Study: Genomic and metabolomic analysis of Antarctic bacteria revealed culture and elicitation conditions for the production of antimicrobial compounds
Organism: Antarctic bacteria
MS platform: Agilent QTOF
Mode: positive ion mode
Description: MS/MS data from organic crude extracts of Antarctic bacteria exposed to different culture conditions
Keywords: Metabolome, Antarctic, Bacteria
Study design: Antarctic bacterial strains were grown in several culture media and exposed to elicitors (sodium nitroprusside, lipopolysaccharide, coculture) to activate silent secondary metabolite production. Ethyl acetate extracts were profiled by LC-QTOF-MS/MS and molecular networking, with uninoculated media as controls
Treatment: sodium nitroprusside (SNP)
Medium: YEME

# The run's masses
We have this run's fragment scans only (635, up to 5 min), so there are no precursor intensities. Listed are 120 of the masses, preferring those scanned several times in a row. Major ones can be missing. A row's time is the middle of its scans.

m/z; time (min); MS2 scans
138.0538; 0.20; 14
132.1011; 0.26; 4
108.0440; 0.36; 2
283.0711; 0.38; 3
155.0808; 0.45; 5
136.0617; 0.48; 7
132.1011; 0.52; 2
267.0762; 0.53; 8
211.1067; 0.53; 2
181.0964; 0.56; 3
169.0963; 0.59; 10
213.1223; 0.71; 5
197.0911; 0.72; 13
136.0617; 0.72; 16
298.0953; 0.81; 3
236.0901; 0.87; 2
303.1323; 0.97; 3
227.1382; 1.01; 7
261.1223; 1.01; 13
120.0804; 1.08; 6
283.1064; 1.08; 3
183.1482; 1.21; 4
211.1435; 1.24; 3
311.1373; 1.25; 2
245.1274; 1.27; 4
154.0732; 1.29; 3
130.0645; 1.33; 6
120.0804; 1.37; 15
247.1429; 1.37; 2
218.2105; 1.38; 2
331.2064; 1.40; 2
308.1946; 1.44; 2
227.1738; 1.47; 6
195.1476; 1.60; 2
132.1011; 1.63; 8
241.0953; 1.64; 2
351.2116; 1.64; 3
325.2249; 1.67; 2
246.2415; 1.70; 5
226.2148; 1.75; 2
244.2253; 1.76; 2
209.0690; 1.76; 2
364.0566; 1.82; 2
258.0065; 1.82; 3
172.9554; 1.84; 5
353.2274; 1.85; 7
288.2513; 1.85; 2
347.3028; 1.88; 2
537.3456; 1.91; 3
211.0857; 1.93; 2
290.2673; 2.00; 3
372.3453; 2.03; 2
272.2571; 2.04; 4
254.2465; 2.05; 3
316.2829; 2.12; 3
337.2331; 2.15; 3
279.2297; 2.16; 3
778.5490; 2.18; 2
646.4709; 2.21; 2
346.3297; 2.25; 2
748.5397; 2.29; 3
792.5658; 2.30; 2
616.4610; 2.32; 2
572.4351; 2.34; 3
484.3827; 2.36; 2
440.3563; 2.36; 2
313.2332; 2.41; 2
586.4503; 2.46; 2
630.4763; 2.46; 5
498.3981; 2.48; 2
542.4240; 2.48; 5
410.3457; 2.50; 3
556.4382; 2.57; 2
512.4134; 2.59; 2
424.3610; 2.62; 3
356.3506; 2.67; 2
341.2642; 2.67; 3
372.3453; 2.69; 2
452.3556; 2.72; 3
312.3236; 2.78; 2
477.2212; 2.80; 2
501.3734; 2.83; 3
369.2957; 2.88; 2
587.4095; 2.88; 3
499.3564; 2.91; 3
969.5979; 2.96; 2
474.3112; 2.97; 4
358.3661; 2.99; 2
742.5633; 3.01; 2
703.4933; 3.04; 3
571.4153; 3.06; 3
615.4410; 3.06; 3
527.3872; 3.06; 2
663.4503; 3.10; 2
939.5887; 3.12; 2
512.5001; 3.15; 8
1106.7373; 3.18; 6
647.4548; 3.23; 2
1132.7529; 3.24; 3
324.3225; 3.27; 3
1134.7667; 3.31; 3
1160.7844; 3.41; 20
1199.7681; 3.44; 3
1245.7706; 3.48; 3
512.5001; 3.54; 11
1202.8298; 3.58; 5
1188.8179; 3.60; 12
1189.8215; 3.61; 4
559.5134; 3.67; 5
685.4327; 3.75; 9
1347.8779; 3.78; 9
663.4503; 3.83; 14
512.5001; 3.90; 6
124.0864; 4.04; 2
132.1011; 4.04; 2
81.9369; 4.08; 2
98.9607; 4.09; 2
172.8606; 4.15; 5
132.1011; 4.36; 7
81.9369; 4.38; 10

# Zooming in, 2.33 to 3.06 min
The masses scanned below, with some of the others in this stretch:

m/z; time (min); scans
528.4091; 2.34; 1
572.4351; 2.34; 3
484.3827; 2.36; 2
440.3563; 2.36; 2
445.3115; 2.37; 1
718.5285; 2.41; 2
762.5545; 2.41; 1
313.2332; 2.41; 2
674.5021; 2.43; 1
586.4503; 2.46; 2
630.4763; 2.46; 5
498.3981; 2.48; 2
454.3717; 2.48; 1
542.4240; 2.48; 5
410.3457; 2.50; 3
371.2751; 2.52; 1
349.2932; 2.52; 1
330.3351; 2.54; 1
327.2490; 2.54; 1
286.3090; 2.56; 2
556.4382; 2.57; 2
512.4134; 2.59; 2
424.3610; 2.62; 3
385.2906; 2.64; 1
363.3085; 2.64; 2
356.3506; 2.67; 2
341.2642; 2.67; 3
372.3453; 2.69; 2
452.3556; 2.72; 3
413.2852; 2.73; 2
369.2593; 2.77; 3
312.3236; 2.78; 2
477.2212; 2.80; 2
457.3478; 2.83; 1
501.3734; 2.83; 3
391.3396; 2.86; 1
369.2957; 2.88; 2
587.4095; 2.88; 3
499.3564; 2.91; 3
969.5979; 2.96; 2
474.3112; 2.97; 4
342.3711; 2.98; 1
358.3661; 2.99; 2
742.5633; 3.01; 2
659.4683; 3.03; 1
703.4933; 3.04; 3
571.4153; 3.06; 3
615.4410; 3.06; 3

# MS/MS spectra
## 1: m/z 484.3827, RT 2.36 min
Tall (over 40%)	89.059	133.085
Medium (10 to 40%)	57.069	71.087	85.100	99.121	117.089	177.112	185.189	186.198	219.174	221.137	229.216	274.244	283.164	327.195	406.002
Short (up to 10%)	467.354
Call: [M+NH4]+ of C24H50O8; a weak lead is CCCCCCCCCCOCCOCCOCCOCCOCCOCCOCCO or something close to it. Estimated probability 0.64. Class: Organooxygen compounds.
Peaks:
m/z 467.354 C24H51O8+
m/z 229.216 C14H29O2+
m/z 221.137 C10H21O5+
m/z 219.174 C15H23O+
m/z 185.189 C12H25O+
m/z 177.112 C8H17O4+
m/z 133.085 C6H13O3+
m/z 117.089 C6H13O2+
m/z 89.059 C4H9O2+
m/z 85.100 C6H13+
m/z 71.087 C5H11+
m/z 57.069 C4H9+

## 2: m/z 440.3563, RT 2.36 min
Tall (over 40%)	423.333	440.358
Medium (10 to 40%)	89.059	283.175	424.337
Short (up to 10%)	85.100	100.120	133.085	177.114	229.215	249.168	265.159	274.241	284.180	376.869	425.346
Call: [M+NH4]+ of C22H46O7; a weak lead is CCCCCCCCCCOCCOCCOCCOCCOCCOCCO or something close to it. Estimated probability 0.59.
Peaks:
m/z 440.358 C22H50NO7+ precursor
m/z 423.333 C22H47O7+
m/z 283.175 C12H27O7+
m/z 229.215 C14H29O2+
m/z 133.085 C6H13O3+
m/z 89.059 C4H9O2+
m/z 85.100 C6H13+

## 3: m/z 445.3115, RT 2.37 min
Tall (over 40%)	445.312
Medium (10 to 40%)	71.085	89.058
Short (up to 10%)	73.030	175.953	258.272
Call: Appears at about the same time as scan 2, and together they fit one molecule, C22H46O7, as [M+NH4]+ there and [M+Na]+ here. That would make the ion C22H46NaO7+.
Peaks:
m/z 445.312 C22H46NaO7+ precursor
m/z 89.058 C4H9O2+
m/z 73.030 C3H5O2+
m/z 71.085 C5H11+

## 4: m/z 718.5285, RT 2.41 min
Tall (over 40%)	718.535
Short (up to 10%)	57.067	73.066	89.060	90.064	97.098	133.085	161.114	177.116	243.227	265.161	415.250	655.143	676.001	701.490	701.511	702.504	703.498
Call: Ion formula probably C35H76NO13+.

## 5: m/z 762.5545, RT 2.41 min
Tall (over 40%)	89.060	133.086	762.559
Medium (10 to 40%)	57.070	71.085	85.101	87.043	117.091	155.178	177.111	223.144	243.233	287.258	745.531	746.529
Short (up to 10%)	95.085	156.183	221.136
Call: Ion formula probably C37H80NO14+. Estimated probability 0.88. Class: Organooxygen compounds.
Peaks:
m/z 762.559 C37H80NO14+ precursor
m/z 746.529 C36H76NO14+
m/z 745.531 C37H77O14+
m/z 287.258 C17H35O3+
m/z 243.233 C15H31O2+
m/z 221.136 C10H21O5+
m/z 177.111 C8H17O4+
m/z 155.178 C11H23+
m/z 133.086 C6H13O3+
m/z 117.091 C6H13O2+
m/z 95.085 C7H11+
m/z 89.060 C4H9O2+
m/z 87.043 C4H7O2+
m/z 85.101 C6H13+
m/z 71.085 C5H11+
m/z 57.070 C4H9+

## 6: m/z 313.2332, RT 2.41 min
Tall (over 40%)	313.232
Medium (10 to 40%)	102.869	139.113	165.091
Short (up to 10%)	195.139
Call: The ion is C16H34NaO4+. This ion alone may not settle the call.

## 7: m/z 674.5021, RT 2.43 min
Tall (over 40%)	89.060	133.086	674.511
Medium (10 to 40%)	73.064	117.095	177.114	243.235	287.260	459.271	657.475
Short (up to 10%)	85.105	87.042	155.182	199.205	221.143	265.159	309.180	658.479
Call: Precursor loses NH3 to 657.475. Low-mass fragments fit 89.060 C4H9O2+. Often a marker: 89.060 (polyethylene glycol unit); isomers are possible.

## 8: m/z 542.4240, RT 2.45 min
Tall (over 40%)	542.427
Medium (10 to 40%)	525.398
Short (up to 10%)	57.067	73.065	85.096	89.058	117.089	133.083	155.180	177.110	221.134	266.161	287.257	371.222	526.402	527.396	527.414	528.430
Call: Ion formula probably C27H60NO9+. A better scan would help confirm this. Estimated probability 0.86.
Peaks:
m/z 542.427 C27H60NO9+ precursor
m/z 525.398 C27H57O9+
m/z 287.257 C17H35O3+
m/z 266.161 C11H24NO6+
m/z 221.134 C17H17+
m/z 155.180 C11H23+
m/z 89.058 C4H9O2+
m/z 73.065 C4H9O+
Ranked candidates for C27H56O9 [M+NH4]+:
CCCCCCCCCCCOCCOCCOCCOCCOCCOCCOCCOCCO: 0.31
CCCCCCCCCCCCOCOCCOCCOCCOCCOCCOCCOCCO: 0.09
none of these: 0.60

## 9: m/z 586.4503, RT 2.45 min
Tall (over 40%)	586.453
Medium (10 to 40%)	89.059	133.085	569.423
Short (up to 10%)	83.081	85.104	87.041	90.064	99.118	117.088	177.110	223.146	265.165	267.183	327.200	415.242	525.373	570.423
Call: Ion formula probably C29H64NO10+. Estimated probability 0.77.
Peaks:
m/z 586.453 C29H64NO10+ precursor
m/z 570.423 C28H60NO10+
m/z 569.423 C29H61O10+
m/z 327.200 C14H31O8+
m/z 265.165 C12H25O6+
m/z 223.146 C17H19+
m/z 133.085 C6H13O3+
m/z 99.118 C7H15+
m/z 89.059 C4H9O2+

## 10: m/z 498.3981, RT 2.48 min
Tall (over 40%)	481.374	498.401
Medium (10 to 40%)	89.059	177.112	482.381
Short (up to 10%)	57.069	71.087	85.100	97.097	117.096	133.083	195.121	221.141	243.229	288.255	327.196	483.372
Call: [M+NH4]+ of C25H52O8; a weak lead is CCCCCCCCCCCOCCOCCOCCOCCOCCOCCOCCO or something close to it. Estimated probability 0.63. Class: Organooxygen compounds.
Peaks:
m/z 498.401 C25H56NO8+ precursor
m/z 481.374 C25H53O8+
m/z 243.229 C15H31O2+
m/z 177.112 C8H17O4+
m/z 89.059 C4H9O2+
m/z 85.100 C6H13+
m/z 71.087 C5H11+
m/z 57.069 C4H9+

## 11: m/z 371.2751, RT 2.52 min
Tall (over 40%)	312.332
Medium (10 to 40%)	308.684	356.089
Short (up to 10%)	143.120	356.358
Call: The ion is C19H40NaO5+. This ion alone may not settle the call.

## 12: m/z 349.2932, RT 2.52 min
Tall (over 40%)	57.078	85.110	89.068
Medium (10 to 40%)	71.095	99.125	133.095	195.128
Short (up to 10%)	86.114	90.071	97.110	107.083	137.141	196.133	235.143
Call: The ion is C19H41O5+. A better scan would help confirm this. Some main peaks are unassigned, so the spectrum may be mixed.

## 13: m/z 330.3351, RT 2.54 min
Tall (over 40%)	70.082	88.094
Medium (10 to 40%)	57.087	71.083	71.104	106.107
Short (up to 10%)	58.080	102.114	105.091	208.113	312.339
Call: Ion formula probably C20H44NO2+. Some main peaks are unassigned, so the spectrum may be mixed.

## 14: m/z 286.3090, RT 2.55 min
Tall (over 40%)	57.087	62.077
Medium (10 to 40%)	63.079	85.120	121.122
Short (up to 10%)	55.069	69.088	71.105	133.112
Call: Ion formula probably C18H40NO+. A better scan would help confirm this. Some main peaks are unassigned, so the spectrum may be mixed.

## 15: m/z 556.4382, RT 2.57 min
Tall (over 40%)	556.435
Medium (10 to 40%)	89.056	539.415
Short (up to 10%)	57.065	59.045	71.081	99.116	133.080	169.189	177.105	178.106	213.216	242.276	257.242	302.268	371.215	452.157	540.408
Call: The ion is C28H62NO9+. A better scan would help confirm this.

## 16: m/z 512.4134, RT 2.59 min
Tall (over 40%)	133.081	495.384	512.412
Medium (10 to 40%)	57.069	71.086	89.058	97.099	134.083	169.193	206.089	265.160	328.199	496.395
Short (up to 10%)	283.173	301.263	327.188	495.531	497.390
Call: Ion formula probably C26H58NO8+. A better scan would help confirm this.

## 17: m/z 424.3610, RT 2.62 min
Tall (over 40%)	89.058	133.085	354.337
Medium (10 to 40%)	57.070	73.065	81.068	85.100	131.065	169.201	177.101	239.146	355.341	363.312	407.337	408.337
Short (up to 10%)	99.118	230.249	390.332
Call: [M+NH4]+ of C22H46O6; a weak lead is Laureth-5, CCCCCCCCCCCCOCCOCCOCCOCCOCCO or something close to it. Estimated probability 0.52.
Peaks:
m/z 407.337 C22H47O6+
m/z 363.312 C20H43O5+
m/z 239.146 C10H23O6+
m/z 230.249 C14H32NO+
m/z 99.118 C7H15+
m/z 85.100 C6H13+
m/z 81.068 C6H9+
m/z 73.065 C4H9O+
m/z 57.070 C4H9+

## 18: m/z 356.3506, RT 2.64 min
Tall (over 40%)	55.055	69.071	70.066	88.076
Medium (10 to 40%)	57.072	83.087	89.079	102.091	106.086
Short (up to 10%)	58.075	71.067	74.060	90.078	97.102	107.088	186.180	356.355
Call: [M+H]+ of C22H45NO2; probably n-oleyldiethanolamine, CCCCCCCCC=CCCCCCCCCN(CCO)CCO or a near isomer. Estimated probability 0.70.
Peaks:
m/z 356.355 C22H46NO2+ precursor
m/z 106.086 C4H12NO2+
m/z 102.091 C5H12NO+
m/z 97.102 C7H13+
m/z 88.076 C4H10NO+
m/z 70.066 C4H8N+
m/z 69.071 C5H9+
m/z 55.055 C4H7+

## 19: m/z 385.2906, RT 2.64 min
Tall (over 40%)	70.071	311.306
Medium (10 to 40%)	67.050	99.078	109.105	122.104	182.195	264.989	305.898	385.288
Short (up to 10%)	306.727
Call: Ion formula probably C20H42NaO5+. This ion alone may not settle the call. Some main peaks are unassigned, so the spectrum may be mixed.

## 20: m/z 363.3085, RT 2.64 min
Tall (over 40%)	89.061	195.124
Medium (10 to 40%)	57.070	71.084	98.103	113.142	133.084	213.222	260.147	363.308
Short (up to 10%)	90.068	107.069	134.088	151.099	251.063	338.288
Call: [M+H]+ of C20H42O5; a weak lead is 3,6,9,12-Tetraoxatetracosan-1-ol, CCCCCCCCCCCCOCCOCCOCCOCCO or something close to it. Estimated probability 0.55. Class: Organooxygen compounds. A better scan would help confirm this.
Peaks:
m/z 363.308 C20H43O5+ precursor
m/z 213.222 C14H29O+
m/z 195.124 C8H19O5+
m/z 107.069 C4H11O3+
m/z 71.084 C5H11+
m/z 57.070 C4H9+
Ranked candidates for C20H42O5 [M+H]+:
3,6,9,12-Tetraoxatetracosan-1-ol, CCCCCCCCCCCCOCCOCCOCCOCCO: 0.46
2-[2-[2-[2-(7-methylundecoxy)ethoxy]ethoxy]ethoxy]ethanol, CCCCC(C)CCCCCCOCCOCCOCCOCCO: 0.03
2-[2-[2-[2-(10-methylundecoxy)ethoxy]ethoxy]ethoxy]ethanol, CC(C)CCCCCCCCCOCCOCCOCCOCCO: 0.03
none of these: 0.48

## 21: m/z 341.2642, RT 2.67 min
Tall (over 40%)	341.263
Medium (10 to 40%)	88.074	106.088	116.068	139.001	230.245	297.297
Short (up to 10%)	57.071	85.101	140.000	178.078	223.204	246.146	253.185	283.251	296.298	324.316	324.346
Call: The ion is C18H38NaO4+. This ion alone may not settle the call.

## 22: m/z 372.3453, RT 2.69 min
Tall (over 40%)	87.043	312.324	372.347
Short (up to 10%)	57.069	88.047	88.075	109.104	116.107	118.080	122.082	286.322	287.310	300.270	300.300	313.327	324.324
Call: Ion formula probably C22H46NO3+. Estimated probability 0.77.
Peaks:
m/z 372.347 C22H46NO3+ precursor
m/z 312.324 C20H42NO+
m/z 122.082 C4H12NO3+
m/z 116.107 C6H14NO+
m/z 88.075 C4H10NO+
m/z 87.043 C4H7O2+
m/z 57.069 C4H9+

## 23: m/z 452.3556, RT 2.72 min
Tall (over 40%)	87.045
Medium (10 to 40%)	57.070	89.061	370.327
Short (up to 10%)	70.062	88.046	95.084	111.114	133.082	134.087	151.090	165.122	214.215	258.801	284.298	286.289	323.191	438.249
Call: Low-mass fragments fit 165.122 C6H17N2O3+, 89.061 C4H9O2+, 87.045 C4H7O2+, 57.070 C4H9+. Often a marker: 89.061 (polyethylene glycol unit); isomers are possible. Candidate ion formulas, none certain: C23H50NO7+ 0.28.

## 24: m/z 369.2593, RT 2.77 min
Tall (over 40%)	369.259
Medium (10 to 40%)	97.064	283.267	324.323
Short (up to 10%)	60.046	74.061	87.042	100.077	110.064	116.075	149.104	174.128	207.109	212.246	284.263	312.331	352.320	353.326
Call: Low-mass fragments fit 100.077 C5H10NO+, 87.042 C4H7O2+, 74.061 C3H8NO+.

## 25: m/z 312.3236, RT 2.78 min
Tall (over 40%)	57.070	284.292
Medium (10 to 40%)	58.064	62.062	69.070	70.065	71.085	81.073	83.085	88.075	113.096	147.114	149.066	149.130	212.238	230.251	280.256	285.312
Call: Precursor loses HCN to 285.312, C2H4 to 284.292. Low-mass fragments fit 88.075 C4H10NO+, 83.085 C6H11+, 71.085 C5H11+, 70.065 C4H8N+, 69.070 C5H9+, 58.064 C3H8N+, 57.070 C4H9+.

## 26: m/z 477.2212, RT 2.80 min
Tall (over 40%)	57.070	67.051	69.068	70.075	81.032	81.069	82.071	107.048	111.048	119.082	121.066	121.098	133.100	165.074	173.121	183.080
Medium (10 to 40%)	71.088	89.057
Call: Low-mass fragments fit 69.068 C5H9+, 57.070 C4H9+.

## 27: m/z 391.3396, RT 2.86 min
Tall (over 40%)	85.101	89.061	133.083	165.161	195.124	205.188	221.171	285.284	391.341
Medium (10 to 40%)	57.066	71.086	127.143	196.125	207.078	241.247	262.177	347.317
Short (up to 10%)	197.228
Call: Ion formula probably C22H47O5+.

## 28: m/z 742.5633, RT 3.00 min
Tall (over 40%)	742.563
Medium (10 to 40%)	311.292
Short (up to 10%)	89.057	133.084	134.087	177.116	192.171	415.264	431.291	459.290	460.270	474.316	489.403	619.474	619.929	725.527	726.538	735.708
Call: [M+NH4]+ of C38H76O12; a weak lead is CCCCCCCCCCCCCCCCCC(=O)OCCOCCOCCOCCOCCOCCOCCOCCOCCOCCO or something close to it. Estimated probability 0.59. Class: Fatty Acyls. A better scan would help confirm this.
Peaks:
m/z 742.563 C38H80NO12+ precursor
m/z 726.538 C37H76NO12+
m/z 460.270 C19H42NO11+
m/z 311.292 C20H39O2+

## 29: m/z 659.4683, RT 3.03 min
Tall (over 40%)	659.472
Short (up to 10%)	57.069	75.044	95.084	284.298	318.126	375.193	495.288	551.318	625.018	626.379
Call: Low-mass fragments fit 75.044 C3H7O2+, 57.069 C4H9+.

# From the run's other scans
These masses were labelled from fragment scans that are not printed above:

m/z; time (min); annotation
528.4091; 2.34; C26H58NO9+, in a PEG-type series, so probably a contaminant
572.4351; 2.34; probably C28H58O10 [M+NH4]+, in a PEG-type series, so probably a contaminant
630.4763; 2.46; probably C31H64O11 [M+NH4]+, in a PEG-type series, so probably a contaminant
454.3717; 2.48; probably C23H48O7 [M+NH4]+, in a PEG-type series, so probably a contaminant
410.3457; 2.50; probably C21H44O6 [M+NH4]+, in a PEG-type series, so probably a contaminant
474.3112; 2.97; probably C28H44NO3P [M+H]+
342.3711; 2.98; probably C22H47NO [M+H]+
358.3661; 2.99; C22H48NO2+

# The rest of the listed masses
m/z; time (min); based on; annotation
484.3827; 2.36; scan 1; tentatively CCCCCCCCCCOCCOCCOCCOCCOCCOCCOCCO or an isomer, C24H50O8 [M+NH4]+, usually a lab contaminant
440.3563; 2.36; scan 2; tentatively CCCCCCCCCCOCCOCCOCCOCCOCCOCCO or an isomer, C22H46O7 [M+NH4]+, usually a lab contaminant
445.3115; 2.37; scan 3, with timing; probably [M+Na]+ of the molecule that gives 440.3563 (tentatively CCCCCCCCCCOCCOCCOCCOCCOCCOCCO or an isomer), usually a lab contaminant
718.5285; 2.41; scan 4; tentatively C35H76NO13+, in a PEG-type series, so probably a contaminant
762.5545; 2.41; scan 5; tentatively C37H80NO14+, in a PEG-type series, so probably a contaminant
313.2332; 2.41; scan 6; probably C16H34NaO4+
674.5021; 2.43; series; probably an ethoxylated polymer, one of a series 44.026 Da apart in neutral mass
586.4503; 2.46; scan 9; tentatively C29H64NO10+, in a PEG-type series, so probably a contaminant
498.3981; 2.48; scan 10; tentatively CCCCCCCCCCCOCCOCCOCCOCCOCCOCCOCCO or an isomer, C25H52O8 [M+NH4]+, usually a lab contaminant
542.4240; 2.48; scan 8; tentatively C27H60NO9+, in a PEG-type series, so probably a contaminant
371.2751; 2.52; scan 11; probably C19H40NaO5+
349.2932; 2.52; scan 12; probably C19H41O5+ (the spectrum may be mixed)
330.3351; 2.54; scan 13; tentatively C20H44NO2+ (the spectrum may be mixed)
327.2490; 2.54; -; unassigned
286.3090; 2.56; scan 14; tentatively C18H40NO+ (the spectrum may be mixed)
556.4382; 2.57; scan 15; probably C28H62NO9+
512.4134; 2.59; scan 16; tentatively C26H58NO8+
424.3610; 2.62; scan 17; tentatively Laureth-5 or an isomer, C22H46O6 [M+NH4]+, usually a lab contaminant
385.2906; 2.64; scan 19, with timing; probably [M+Na]+ of the molecule that gives 363.3085 (tentatively 3,6,9,12-Tetraoxatetracosan-1-ol or an isomer), usually a lab contaminant
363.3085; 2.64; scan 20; tentatively 3,6,9,12-Tetraoxatetracosan-1-ol or an isomer, C20H42O5 [M+H]+, usually a lab contaminant
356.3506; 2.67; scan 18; likely n-oleyldiethanolamine or an isomer, C22H45NO2 [M+H]+, usually a lab contaminant
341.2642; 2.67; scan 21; probably C18H38NaO4+
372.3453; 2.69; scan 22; tentatively C22H46NO3+
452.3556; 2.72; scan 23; unassigned
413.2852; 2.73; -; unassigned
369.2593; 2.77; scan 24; unassigned
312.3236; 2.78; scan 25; unassigned
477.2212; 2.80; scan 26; unassigned
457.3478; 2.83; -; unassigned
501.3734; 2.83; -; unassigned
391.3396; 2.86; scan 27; tentatively C22H47O5+
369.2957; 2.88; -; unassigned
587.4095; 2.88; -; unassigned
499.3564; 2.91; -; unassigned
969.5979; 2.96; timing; probably [2M+Na]+ of the molecule that gives 474.3112 (C28H44NO3P)
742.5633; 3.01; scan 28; tentatively CCCCCCCCCCCCCCCCCC(=O)OCCOCCOCCOCCOCCOCCOCCOCCOCCOCCO or an isomer, C38H76O12 [M+NH4]+, usually a lab contaminant
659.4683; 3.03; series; probably an ethoxylated polymer, one of a series 44.026 Da apart in neutral mass
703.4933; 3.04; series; probably an ethoxylated polymer, one of a series 44.026 Da apart in neutral mass
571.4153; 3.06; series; probably an ethoxylated polymer, one of a series 44.026 Da apart in neutral mass
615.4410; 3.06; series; probably an ethoxylated polymer, one of a series 44.026 Da apart in neutral mass

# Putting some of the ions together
- At 2.36 min, 2 masses probably come from one molecule, tentatively CCCCCCCCCCOCCOCCOCCOCCOCCOCCO or an isomer (C22H46O7), usually a lab contaminant: 440.3563 [M+NH4]+ and 445.3115 [M+Na]+.
- At 2.64 min, 2 masses probably come from one molecule, tentatively 3,6,9,12-Tetraoxatetracosan-1-ol or an isomer (C20H42O5), usually a lab contaminant: 363.3085 [M+H]+ and 385.2906 [M+Na]+.
- At 2.97 min, 2 masses probably come from one molecule, C28H44NO3P: 474.3112 [M+H]+ and 969.5979 [2M+Na]+.